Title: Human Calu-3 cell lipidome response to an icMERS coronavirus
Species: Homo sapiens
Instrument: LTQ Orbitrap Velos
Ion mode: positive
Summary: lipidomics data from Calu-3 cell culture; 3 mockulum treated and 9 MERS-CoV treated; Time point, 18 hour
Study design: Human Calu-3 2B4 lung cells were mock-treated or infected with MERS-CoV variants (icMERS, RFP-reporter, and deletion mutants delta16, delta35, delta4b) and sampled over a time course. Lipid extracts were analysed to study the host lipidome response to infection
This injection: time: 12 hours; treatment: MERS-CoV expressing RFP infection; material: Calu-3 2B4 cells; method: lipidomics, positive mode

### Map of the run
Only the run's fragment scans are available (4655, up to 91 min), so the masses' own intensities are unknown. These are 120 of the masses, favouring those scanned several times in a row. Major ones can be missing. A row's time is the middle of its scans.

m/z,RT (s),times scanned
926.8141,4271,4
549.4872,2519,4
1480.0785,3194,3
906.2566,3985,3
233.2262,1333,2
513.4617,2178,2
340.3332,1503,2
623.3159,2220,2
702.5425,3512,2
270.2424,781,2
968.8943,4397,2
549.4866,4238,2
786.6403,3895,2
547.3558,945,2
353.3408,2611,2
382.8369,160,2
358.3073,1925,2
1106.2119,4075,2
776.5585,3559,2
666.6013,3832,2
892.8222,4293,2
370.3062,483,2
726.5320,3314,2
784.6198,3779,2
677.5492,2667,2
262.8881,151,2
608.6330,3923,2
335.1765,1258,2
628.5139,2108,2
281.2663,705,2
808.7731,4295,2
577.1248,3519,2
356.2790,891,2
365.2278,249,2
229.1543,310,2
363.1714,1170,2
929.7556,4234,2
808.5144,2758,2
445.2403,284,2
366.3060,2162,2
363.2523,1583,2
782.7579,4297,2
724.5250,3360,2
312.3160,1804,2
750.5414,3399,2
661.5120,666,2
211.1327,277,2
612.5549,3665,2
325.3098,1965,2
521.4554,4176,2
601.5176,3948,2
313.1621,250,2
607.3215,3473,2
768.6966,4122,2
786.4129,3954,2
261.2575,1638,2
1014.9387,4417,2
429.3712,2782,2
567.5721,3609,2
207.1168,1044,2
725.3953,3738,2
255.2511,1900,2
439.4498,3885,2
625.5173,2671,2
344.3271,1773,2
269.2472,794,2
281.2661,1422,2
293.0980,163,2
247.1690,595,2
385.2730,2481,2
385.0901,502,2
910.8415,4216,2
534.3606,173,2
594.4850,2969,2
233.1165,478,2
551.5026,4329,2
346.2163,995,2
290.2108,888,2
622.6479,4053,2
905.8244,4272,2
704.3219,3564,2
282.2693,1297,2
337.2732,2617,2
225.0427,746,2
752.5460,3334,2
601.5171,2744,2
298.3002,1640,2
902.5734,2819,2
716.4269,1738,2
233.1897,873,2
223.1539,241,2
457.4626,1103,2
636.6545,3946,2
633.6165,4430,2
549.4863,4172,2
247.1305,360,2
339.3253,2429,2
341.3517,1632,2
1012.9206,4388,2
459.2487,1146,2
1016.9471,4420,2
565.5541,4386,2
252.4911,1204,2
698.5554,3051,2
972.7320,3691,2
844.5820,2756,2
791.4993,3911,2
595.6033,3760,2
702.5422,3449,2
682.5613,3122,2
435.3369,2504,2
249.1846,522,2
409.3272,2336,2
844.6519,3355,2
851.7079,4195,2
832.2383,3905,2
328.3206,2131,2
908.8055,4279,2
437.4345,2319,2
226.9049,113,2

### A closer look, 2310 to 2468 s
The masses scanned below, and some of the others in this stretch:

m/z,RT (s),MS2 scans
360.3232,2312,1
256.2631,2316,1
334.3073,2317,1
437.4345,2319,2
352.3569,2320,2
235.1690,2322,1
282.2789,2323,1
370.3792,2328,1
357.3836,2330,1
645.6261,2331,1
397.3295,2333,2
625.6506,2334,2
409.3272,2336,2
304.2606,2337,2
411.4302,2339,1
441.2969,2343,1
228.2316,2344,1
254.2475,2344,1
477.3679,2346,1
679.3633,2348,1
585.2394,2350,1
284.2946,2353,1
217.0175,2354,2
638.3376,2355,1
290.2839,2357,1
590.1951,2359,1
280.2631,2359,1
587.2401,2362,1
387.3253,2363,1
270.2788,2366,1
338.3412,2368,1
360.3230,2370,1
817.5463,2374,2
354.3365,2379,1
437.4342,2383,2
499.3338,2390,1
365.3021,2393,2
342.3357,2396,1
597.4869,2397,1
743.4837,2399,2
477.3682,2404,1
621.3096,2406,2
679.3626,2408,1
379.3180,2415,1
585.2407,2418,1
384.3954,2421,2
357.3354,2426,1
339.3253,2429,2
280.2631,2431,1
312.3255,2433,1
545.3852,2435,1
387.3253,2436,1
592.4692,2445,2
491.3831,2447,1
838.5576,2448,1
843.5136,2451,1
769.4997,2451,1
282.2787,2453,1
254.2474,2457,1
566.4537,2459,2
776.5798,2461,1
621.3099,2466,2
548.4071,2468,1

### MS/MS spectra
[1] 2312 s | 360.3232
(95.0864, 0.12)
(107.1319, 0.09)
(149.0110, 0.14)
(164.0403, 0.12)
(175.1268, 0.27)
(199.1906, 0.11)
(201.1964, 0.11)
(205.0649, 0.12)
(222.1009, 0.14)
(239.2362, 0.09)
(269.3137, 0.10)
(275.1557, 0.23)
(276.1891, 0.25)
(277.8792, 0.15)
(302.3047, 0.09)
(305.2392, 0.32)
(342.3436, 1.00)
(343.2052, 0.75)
Composition C22H43NNaO+; not identified further. Another ion of the same compound would help confirm this. Much of the strong signal is not assigned to this ion.

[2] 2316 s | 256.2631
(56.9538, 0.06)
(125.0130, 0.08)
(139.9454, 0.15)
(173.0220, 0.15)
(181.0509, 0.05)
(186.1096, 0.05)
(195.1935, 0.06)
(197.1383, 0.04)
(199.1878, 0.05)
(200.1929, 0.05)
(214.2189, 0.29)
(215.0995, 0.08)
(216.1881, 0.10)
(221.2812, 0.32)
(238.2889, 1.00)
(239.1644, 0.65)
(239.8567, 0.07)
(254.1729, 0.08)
Tentative composition C16H34NO+. May be an in-source fragment. Much of the strong signal is not assigned to this ion.

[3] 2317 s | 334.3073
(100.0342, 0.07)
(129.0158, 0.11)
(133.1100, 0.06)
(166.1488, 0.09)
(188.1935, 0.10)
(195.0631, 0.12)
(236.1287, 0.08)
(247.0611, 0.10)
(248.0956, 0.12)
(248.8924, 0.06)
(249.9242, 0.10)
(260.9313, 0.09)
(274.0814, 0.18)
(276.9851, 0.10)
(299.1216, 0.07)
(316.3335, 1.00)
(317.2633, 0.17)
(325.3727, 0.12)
Tentative composition C20H41NNaO+. Another ion of the same compound would help confirm this. Much of the strong signal is not assigned to this ion.

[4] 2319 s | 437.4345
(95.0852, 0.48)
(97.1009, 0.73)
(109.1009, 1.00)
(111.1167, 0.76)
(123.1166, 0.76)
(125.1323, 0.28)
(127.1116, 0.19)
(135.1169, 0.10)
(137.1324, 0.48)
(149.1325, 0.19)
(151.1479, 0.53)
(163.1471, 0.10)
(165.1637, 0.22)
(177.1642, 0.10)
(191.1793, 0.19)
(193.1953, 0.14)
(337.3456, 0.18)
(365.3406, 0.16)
Composition C29H57O2+; not identified further. Estimated probability 0.96.
Peak formulas, by exact mass:
365.3406 C24H45O2+ (loss of C5H12)
337.3456 C23H45O+
193.1953 C14H25+
191.1793 C14H23+
177.1642 C13H21+
165.1637 C12H21+
163.1471 C12H19+
151.1479 C11H19+
149.1325 C11H17+
137.1324 C10H17+
135.1169 C10H15+
127.1116 C8H15O+
125.1323 C9H17+
123.1166 C9H15+
111.1167 C8H15+
109.1009 C8H13+
97.1009 C7H13+
95.0852 C7H11+

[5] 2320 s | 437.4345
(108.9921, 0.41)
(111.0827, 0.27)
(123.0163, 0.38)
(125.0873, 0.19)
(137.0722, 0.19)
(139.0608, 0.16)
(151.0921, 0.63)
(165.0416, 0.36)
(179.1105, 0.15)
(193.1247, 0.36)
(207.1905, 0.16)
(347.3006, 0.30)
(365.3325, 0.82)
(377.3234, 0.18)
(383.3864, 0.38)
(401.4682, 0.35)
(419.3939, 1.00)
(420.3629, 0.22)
Composition C29H57O2+; not identified further. A better scan would help confirm this. Much of the strong signal is not assigned to this ion.

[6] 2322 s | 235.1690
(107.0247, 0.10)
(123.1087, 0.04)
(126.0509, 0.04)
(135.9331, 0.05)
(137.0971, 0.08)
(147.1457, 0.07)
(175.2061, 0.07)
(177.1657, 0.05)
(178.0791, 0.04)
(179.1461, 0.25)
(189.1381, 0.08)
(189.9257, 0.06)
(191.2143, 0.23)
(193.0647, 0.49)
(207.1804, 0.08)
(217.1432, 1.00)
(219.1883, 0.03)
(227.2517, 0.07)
Tentative composition C15H23O2+. A better scan would help confirm this. Much of the strong signal is not assigned to this ion.

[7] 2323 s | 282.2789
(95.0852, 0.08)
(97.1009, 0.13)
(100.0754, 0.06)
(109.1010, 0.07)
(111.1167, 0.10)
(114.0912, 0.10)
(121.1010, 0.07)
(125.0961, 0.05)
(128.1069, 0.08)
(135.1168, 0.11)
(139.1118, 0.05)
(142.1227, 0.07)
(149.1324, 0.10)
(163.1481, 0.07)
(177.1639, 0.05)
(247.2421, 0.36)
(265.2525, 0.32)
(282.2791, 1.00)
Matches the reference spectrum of FA 18:1 amide: C18H35NO, ion [M+H]+.
Peak formulas, by exact mass:
282.2791 precursor
265.2525 C18H33O+ (loss of NH3)
247.2421 C18H31+ (loss of H2O + NH3)
149.1324 C11H17+
142.1227 C8H16NO+
139.1118 C9H15O+
135.1168 C10H15+
128.1069 C7H14NO+
125.0961 C8H13O+
121.1010 C9H13+
114.0912 C6H12NO+
111.1167 C8H15+
109.1010 C8H13+
100.0754 C5H10NO+
97.1009 C7H13+
95.0852 C7H11+

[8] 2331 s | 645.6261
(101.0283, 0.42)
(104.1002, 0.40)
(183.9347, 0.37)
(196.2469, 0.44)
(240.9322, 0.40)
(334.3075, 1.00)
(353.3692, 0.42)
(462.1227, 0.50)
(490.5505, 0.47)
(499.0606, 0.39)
Tentative composition C40H82N2NaO2+. Another ion of the same compound would help confirm this.

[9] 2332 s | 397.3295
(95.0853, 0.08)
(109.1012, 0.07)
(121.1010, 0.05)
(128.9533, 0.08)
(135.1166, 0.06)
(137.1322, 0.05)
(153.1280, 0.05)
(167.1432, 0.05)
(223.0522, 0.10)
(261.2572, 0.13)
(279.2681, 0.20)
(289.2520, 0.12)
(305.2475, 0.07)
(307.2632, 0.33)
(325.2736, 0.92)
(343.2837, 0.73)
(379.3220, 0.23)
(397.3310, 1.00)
Composition C24H45O4+; not identified further. Estimated probability 0.95.
Chance of each structure for C24H44O4 [M+H]+:
1,6-dioxacyclohexacosane-7,26-dione, O=C1CCCCCCCCCCCCCCCCCCC(=O)OCCCCO1 0.11
something else 0.89
Peak formulas, by exact mass:
397.3310 precursor
379.3220 C24H43O3+ (loss of H2O)
343.2837 C20H39O4+ (loss of C4H6)
325.2736 C20H37O3+ (loss of C4H8O)
307.2632 C20H35O2+ (loss of C4H10O2)
279.2681 C19H35O+
261.2572 C19H33+
167.1432 C11H19O+
153.1280 C10H17O+
137.1322 C10H17+
135.1166 C10H15+
121.1010 C9H13+
109.1012 C8H13+
95.0853 C7H11+

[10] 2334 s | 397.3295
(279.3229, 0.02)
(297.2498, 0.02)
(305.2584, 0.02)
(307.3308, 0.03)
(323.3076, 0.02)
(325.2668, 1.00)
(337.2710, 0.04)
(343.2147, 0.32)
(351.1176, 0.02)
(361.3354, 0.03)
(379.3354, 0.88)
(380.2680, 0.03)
Composition C24H45O4+; not identified further. A better scan would help confirm this. Much of the strong signal is not assigned to this ion.

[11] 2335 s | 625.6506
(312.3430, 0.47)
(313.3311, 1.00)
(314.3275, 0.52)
Tentative composition C40H83N2O2+. What was isolated is the M+2 isotope of that ion.

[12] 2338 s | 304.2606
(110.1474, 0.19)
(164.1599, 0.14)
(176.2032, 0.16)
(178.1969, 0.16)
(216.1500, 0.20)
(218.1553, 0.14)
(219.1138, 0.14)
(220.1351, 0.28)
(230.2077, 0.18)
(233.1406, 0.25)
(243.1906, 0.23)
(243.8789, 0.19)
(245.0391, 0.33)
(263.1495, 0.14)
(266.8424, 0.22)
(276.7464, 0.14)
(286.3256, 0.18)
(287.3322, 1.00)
Tentative composition C18H35NNaO+. Another ion of the same compound would help confirm this. Much of the strong signal is not assigned to this ion.

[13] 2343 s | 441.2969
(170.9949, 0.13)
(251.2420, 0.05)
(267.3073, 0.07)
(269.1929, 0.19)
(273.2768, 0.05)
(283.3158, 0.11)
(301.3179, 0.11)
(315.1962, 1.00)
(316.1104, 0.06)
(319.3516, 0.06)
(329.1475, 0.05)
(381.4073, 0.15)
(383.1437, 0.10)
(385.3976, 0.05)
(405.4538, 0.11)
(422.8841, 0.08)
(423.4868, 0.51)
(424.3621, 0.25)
Tentative composition C26H42NaO4+.

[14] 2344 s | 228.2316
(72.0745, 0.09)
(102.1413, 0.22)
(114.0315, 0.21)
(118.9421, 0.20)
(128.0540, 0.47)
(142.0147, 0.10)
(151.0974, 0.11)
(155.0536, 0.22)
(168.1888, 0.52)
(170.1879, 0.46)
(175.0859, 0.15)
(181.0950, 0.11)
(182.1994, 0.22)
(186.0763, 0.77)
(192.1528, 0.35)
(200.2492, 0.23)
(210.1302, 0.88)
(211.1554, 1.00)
Tentative composition C14H30NO+. A better scan would help confirm this. Much of the strong signal is not assigned to this ion.

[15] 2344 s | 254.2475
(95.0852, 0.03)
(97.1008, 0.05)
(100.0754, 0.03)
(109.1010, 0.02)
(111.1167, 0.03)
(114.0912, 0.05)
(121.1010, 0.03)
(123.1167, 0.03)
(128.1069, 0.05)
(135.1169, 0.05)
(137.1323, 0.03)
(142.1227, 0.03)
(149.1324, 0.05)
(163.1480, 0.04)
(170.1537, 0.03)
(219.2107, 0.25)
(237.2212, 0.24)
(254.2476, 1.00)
Likely formula C16H31NO ([M+H]+, ion C16H32NO+). Estimated probability 0.91.
Peak formulas, by exact mass:
254.2476 precursor
237.2212 C16H29O+ (loss of NH3)
219.2107 C16H27+ (loss of H2O + NH3)
170.1537 C10H20NO+ (loss of C6H12)
142.1227 C8H16NO+
137.1323 C10H17+
135.1169 C10H15+
128.1069 C7H14NO+
123.1167 C9H15+
121.1010 C9H13+
114.0912 C6H12NO+
111.1167 C8H15+
109.1010 C8H13+
100.0754 C5H10NO+
97.1008 C7H13+
95.0852 C7H11+

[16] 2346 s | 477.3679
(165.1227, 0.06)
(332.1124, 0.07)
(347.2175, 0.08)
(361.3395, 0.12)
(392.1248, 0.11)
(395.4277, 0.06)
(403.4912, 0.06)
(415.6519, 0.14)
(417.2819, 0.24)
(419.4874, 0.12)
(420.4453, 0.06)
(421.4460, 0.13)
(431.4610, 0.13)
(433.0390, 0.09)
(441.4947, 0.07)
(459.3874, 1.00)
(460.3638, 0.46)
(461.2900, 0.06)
Tentative composition C28H49N2O4+. A better scan would help confirm this. Much of the strong signal is not assigned to this ion.

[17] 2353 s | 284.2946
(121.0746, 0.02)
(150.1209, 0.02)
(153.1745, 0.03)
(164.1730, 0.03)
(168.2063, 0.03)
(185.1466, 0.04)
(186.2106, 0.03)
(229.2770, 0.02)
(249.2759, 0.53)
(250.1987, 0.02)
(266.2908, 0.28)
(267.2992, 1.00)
Tentative composition C18H38NO+. Much of the strong signal is not assigned to this ion.

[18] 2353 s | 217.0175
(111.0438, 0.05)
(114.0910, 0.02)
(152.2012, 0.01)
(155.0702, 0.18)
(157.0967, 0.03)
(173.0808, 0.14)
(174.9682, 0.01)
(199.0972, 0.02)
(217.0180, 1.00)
By mass alone: 111.0438 C6H7O2+.

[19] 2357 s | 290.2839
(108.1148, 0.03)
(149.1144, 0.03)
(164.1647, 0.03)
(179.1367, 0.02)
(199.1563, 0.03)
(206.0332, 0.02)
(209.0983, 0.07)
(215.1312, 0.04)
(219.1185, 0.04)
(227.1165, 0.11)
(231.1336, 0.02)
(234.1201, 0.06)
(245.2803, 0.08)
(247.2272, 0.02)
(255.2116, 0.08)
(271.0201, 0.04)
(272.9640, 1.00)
Tentative composition C20H36N+. A better scan would help confirm this. Much of the strong signal is not assigned to this ion.

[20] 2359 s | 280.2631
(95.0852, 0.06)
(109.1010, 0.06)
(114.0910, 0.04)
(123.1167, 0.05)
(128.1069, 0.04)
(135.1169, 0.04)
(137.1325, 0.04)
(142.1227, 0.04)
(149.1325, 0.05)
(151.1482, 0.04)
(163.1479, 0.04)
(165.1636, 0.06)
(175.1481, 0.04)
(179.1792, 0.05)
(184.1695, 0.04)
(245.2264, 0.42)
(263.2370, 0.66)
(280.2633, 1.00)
Composition C18H34NO+; not identified further. Estimated probability 1.00.
Peak formulas, by exact mass:
280.2633 precursor
263.2370 C18H31O+ (loss of NH3)
245.2264 C18H29+ (loss of H2O + NH3)
184.1695 C11H22NO+ (loss of C7H12)
179.1792 C13H23+
165.1636 C12H21+
163.1479 C12H19+
151.1482 C11H19+
149.1325 C11H17+
142.1227 C8H16NO+
137.1325 C10H17+
135.1169 C10H15+
128.1069 C7H14NO+
123.1167 C9H15+
114.0910 C6H12NO+
109.1010 C8H13+
95.0852 C7H11+

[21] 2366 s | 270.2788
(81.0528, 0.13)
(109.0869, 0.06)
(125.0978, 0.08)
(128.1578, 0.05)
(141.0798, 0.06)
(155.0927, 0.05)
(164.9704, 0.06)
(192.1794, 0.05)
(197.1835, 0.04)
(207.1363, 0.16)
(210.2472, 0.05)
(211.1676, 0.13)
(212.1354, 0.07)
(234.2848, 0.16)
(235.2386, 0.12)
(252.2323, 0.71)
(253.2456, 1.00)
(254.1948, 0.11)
Tentative composition C17H36NO+. A better scan would help confirm this. Much of the strong signal is not assigned to this ion.

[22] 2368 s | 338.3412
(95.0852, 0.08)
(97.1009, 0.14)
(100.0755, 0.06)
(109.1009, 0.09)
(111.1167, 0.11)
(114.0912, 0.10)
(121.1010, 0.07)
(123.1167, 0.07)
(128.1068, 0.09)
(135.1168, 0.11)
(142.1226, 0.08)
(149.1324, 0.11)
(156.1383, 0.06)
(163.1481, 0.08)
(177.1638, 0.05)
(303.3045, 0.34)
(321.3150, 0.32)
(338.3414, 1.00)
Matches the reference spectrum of FA 22:1 amide: C22H43NO, ion [M+H]+. Double-bond position and branching are not determined.
Peak formulas, by exact mass:
338.3414 precursor
321.3150 C22H41O+ (loss of NH3)
303.3045 C22H39+ (loss of H2O + NH3)
177.1638 C13H21+
163.1481 C12H19+
156.1383 C9H18NO+
149.1324 C11H17+
142.1226 C8H16NO+
135.1168 C10H15+
128.1068 C7H14NO+
123.1167 C9H15+
121.1010 C9H13+
114.0912 C6H12NO+
111.1167 C8H15+
109.1009 C8H13+
97.1009 C7H13+

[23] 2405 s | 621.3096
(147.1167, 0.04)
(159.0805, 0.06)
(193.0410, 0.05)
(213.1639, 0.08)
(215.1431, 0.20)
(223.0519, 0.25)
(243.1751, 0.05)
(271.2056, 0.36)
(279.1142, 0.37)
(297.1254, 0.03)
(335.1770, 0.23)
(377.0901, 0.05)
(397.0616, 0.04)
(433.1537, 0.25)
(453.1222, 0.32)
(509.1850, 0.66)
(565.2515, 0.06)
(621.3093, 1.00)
Likely formula C33H50O7P2 ([M+H]+, ion C33H51O7P2+). Estimated probability 0.96.
Peak formulas, by exact mass:
621.3093 precursor
509.1850 C25H35O7P2+
453.1222 C21H27O7P2+
433.1537 C19H31O7P2+
377.0901 C15H23O7P2+
335.1770 C19H28O3P+
297.1254 C15H22O4P+
279.1142 C15H20O3P+
271.2056 C19H27O+
243.1751 C17H23O+
223.0519 C11H12O3P+
215.1431 C15H19O+
213.1639 C16H21+
159.0805 C11H11O+
147.1167 C11H15+

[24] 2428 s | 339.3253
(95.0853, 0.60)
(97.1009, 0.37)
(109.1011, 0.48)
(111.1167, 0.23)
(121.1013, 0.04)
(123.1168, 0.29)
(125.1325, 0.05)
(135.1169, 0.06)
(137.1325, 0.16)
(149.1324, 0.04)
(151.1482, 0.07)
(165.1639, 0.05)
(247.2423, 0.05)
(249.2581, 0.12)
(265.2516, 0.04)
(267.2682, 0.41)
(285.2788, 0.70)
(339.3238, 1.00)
Composition C22H43O2+; not identified further. Estimated probability 0.98.
Peak formulas, by exact mass:
339.3238 precursor
285.2788 C18H37O2+ (loss of C4H6)
267.2682 C18H35O+ (loss of C4H8O)
265.2516 C18H33O+ (loss of C4H10O)
249.2581 C18H33+ (loss of C4H10O2)
165.1639 C12H21+
151.1482 C11H19+
149.1324 C11H17+
137.1325 C10H17+
135.1169 C10H15+
125.1325 C9H17+
123.1168 C9H15+
121.1013 C9H13+
111.1167 C8H15+
109.1011 C8H13+
97.1009 C7H13+
95.0853 C7H11+

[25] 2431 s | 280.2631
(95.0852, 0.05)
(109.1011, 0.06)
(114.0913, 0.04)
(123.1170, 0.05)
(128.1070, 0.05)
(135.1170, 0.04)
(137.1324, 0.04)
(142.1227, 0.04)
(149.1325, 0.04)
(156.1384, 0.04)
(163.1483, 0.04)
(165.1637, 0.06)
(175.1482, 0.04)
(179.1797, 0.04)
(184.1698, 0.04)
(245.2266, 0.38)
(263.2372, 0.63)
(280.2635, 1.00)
Composition C18H34NO+; not identified further. Estimated probability 1.00.
Peak formulas, by exact mass:
280.2635 precursor
263.2372 C18H31O+ (loss of NH3)
245.2266 C18H29+ (loss of H2O + NH3)
184.1698 C11H22NO+ (loss of C7H12)
179.1797 C13H23+
165.1637 C12H21+
163.1483 C12H19+
156.1384 C9H18NO+
149.1325 C11H17+
142.1227 C8H16NO+
137.1324 C10H17+
135.1170 C10H15+
128.1070 C7H14NO+
123.1170 C9H15+
114.0913 C6H12NO+
109.1011 C8H13+
95.0852 C7H11+

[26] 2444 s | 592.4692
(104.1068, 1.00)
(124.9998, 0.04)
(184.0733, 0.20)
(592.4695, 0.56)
Lipid LPC O-24:1 (C32H66NO6P, [M+H]+); chains and positions are not fixed. Estimated probability 0.94.
Peak formulas, by exact mass:
592.4695 precursor
184.0733 C5H15NO4P+
124.9998 C2H6O4P+
104.1068 C5H14NO+

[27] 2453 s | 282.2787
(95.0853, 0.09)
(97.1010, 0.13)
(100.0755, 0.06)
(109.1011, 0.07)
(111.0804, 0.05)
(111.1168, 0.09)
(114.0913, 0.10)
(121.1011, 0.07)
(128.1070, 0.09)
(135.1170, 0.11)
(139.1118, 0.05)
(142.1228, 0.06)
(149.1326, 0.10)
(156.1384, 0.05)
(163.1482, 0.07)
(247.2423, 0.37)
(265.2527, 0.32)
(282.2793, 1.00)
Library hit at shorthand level: FA 18:1 amide | C18H35NO | [M+H]+.
Peak formulas, by exact mass:
282.2793 precursor
265.2527 C18H33O+ (loss of NH3)
247.2423 C18H31+ (loss of H2O + NH3)
156.1384 C9H18NO+
149.1326 C11H17+
142.1228 C8H16NO+
139.1118 C9H15O+
135.1170 C10H15+
128.1070 C7H14NO+
121.1011 C9H13+
114.0913 C6H12NO+
111.1168 C8H15+
111.0804 C7H11O+
109.1011 C8H13+
100.0755 C5H10NO+
97.1010 C7H13+
95.0853 C7H11+

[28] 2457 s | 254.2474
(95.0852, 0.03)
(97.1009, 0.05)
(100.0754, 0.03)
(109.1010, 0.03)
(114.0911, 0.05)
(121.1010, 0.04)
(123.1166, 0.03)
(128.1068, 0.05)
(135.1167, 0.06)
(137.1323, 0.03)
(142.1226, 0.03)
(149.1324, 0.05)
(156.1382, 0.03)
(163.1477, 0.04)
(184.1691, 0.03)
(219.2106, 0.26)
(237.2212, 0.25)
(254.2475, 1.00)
Likely formula C16H31NO ([M+H]+, ion C16H32NO+). Estimated probability 0.91.
Peak formulas, by exact mass:
254.2475 precursor
237.2212 C16H29O+ (loss of NH3)
219.2106 C16H27+ (loss of H2O + NH3)
184.1691 C11H22NO+ (loss of C5H10)
156.1382 C9H18NO+ (loss of C7H14)
142.1226 C8H16NO+
137.1323 C10H17+
135.1167 C10H15+
128.1068 C7H14NO+
123.1166 C9H15+
121.1010 C9H13+
114.0911 C6H12NO+
109.1010 C8H13+
100.0754 C5H10NO+
97.1009 C7H13+
95.0852 C7H11+

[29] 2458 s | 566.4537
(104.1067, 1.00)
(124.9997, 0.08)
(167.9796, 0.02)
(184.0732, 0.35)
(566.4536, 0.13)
Composition C30H65NO6P+; not identified further. Estimated probability 1.00. Class: Glycerophospholipids.
Peak formulas, by exact mass:
566.4536 precursor
184.0732 C5H15NO4P+
124.9997 C2H6O4P+
104.1067 C5H14NO+

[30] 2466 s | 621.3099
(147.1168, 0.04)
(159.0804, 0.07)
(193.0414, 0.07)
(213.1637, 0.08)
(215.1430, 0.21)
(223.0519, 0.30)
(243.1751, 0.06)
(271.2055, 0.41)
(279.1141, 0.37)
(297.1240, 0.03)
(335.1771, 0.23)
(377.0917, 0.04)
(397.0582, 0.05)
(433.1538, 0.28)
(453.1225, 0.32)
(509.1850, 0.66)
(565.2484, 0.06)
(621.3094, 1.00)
Likely formula C33H50O7P2 ([M+H]+, ion C33H51O7P2+). Estimated probability 0.96. Class: Benzene and substituted derivatives.
Peak formulas, by exact mass:
621.3094 precursor
565.2484 C29H43O7P2+ (loss of C4H8)
509.1850 C25H35O7P2+
453.1225 C21H27O7P2+
433.1538 C19H31O7P2+
397.0582 C17H19O7P2+
377.0917 C15H23O7P2+
335.1771 C19H28O3P+
297.1240 C15H22O4P+
279.1141 C15H20O3P+
271.2055 C19H27O+
243.1751 C17H23O+
223.0519 C11H12O3P+
215.1430 C15H19O+
213.1637 C16H21+
159.0804 C11H11O+
147.1168 C11H15+

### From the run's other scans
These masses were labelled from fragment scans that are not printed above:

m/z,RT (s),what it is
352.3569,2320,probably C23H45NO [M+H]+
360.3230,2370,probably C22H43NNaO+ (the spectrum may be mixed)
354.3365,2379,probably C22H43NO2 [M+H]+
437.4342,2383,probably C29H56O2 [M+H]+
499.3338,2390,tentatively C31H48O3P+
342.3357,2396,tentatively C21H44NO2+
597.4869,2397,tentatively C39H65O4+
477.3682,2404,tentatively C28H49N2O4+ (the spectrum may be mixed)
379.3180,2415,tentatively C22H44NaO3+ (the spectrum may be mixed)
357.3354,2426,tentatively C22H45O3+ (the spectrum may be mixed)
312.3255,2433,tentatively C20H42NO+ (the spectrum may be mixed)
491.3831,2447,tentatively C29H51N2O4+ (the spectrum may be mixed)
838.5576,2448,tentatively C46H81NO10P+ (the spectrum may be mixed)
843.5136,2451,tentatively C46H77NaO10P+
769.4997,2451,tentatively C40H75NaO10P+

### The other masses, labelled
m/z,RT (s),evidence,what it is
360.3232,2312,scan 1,probably C22H43NNaO+ (the spectrum may be mixed)
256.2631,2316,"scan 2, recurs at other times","tentatively C16H34NO+ (the spectrum may be mixed) (perhaps background, or a peak's tail)"
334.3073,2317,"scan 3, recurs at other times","tentatively C20H41NNaO+ (the spectrum may be mixed) (perhaps background, or a peak's tail)"
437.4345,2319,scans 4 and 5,C29H57O2+
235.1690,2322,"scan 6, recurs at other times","tentatively C15H23O2+ (the spectrum may be mixed) (perhaps background, or a peak's tail)"
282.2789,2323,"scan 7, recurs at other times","putatively FA 18:1 amide, C18H35NO [M+H]+, usually a lab contaminant (perhaps background, or a peak's tail)"
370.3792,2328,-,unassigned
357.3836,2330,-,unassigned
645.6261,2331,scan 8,tentatively C40H82N2NaO2+
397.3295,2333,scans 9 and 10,C24H45O4+
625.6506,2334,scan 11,perhaps an isotope peak of C40H83N2O2+
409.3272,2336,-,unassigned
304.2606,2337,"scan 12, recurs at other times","tentatively C18H35NNaO+ (the spectrum may be mixed) (perhaps background, or a peak's tail)"
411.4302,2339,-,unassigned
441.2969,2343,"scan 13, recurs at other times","tentatively C26H42NaO4+ (perhaps background, or a peak's tail)"
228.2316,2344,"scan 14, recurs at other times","tentatively C14H30NO+ (the spectrum may be mixed) (perhaps background, or a peak's tail)"
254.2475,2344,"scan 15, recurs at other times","probably C16H31NO [M+H]+ (perhaps background, or a peak's tail)"
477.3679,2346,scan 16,tentatively C28H49N2O4+ (the spectrum may be mixed)
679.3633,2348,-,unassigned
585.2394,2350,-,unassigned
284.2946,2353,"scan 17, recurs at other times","tentatively C18H38NO+ (the spectrum may be mixed) (perhaps background, or a peak's tail)"
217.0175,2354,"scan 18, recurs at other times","unassigned (perhaps background, or a peak's tail)"
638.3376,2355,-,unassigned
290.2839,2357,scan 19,tentatively C20H36N+ (the spectrum may be mixed)
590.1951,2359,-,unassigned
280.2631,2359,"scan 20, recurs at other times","C18H34NO+ (perhaps background, or a peak's tail)"
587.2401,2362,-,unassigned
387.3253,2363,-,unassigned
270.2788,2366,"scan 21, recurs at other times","tentatively C17H36NO+ (the spectrum may be mixed) (perhaps background, or a peak's tail)"
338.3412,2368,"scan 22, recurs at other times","putatively FA 22:1 amide, C22H43NO [M+H]+, usually a lab contaminant (perhaps background, or a peak's tail)"
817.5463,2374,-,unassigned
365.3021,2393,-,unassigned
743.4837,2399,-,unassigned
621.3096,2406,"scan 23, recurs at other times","probably C33H50O7P2 [M+H]+ (perhaps background, or a peak's tail)"
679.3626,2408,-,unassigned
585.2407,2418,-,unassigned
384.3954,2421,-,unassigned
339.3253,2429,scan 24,C22H43O2+
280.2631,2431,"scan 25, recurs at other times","C18H34NO+ (perhaps background, or a peak's tail)"
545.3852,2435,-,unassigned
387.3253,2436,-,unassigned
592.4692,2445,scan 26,"LPC O-24:1, C32H66NO6P [M+H]+"
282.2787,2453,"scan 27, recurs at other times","putatively FA 18:1 amide, C18H35NO [M+H]+, usually a lab contaminant (perhaps background, or a peak's tail)"
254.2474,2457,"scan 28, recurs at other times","probably C16H31NO [M+H]+ (perhaps background, or a peak's tail)"
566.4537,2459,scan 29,C30H65NO6P+
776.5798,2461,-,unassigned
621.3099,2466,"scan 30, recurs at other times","probably C33H50O7P2 [M+H]+ (perhaps background, or a peak's tail)"
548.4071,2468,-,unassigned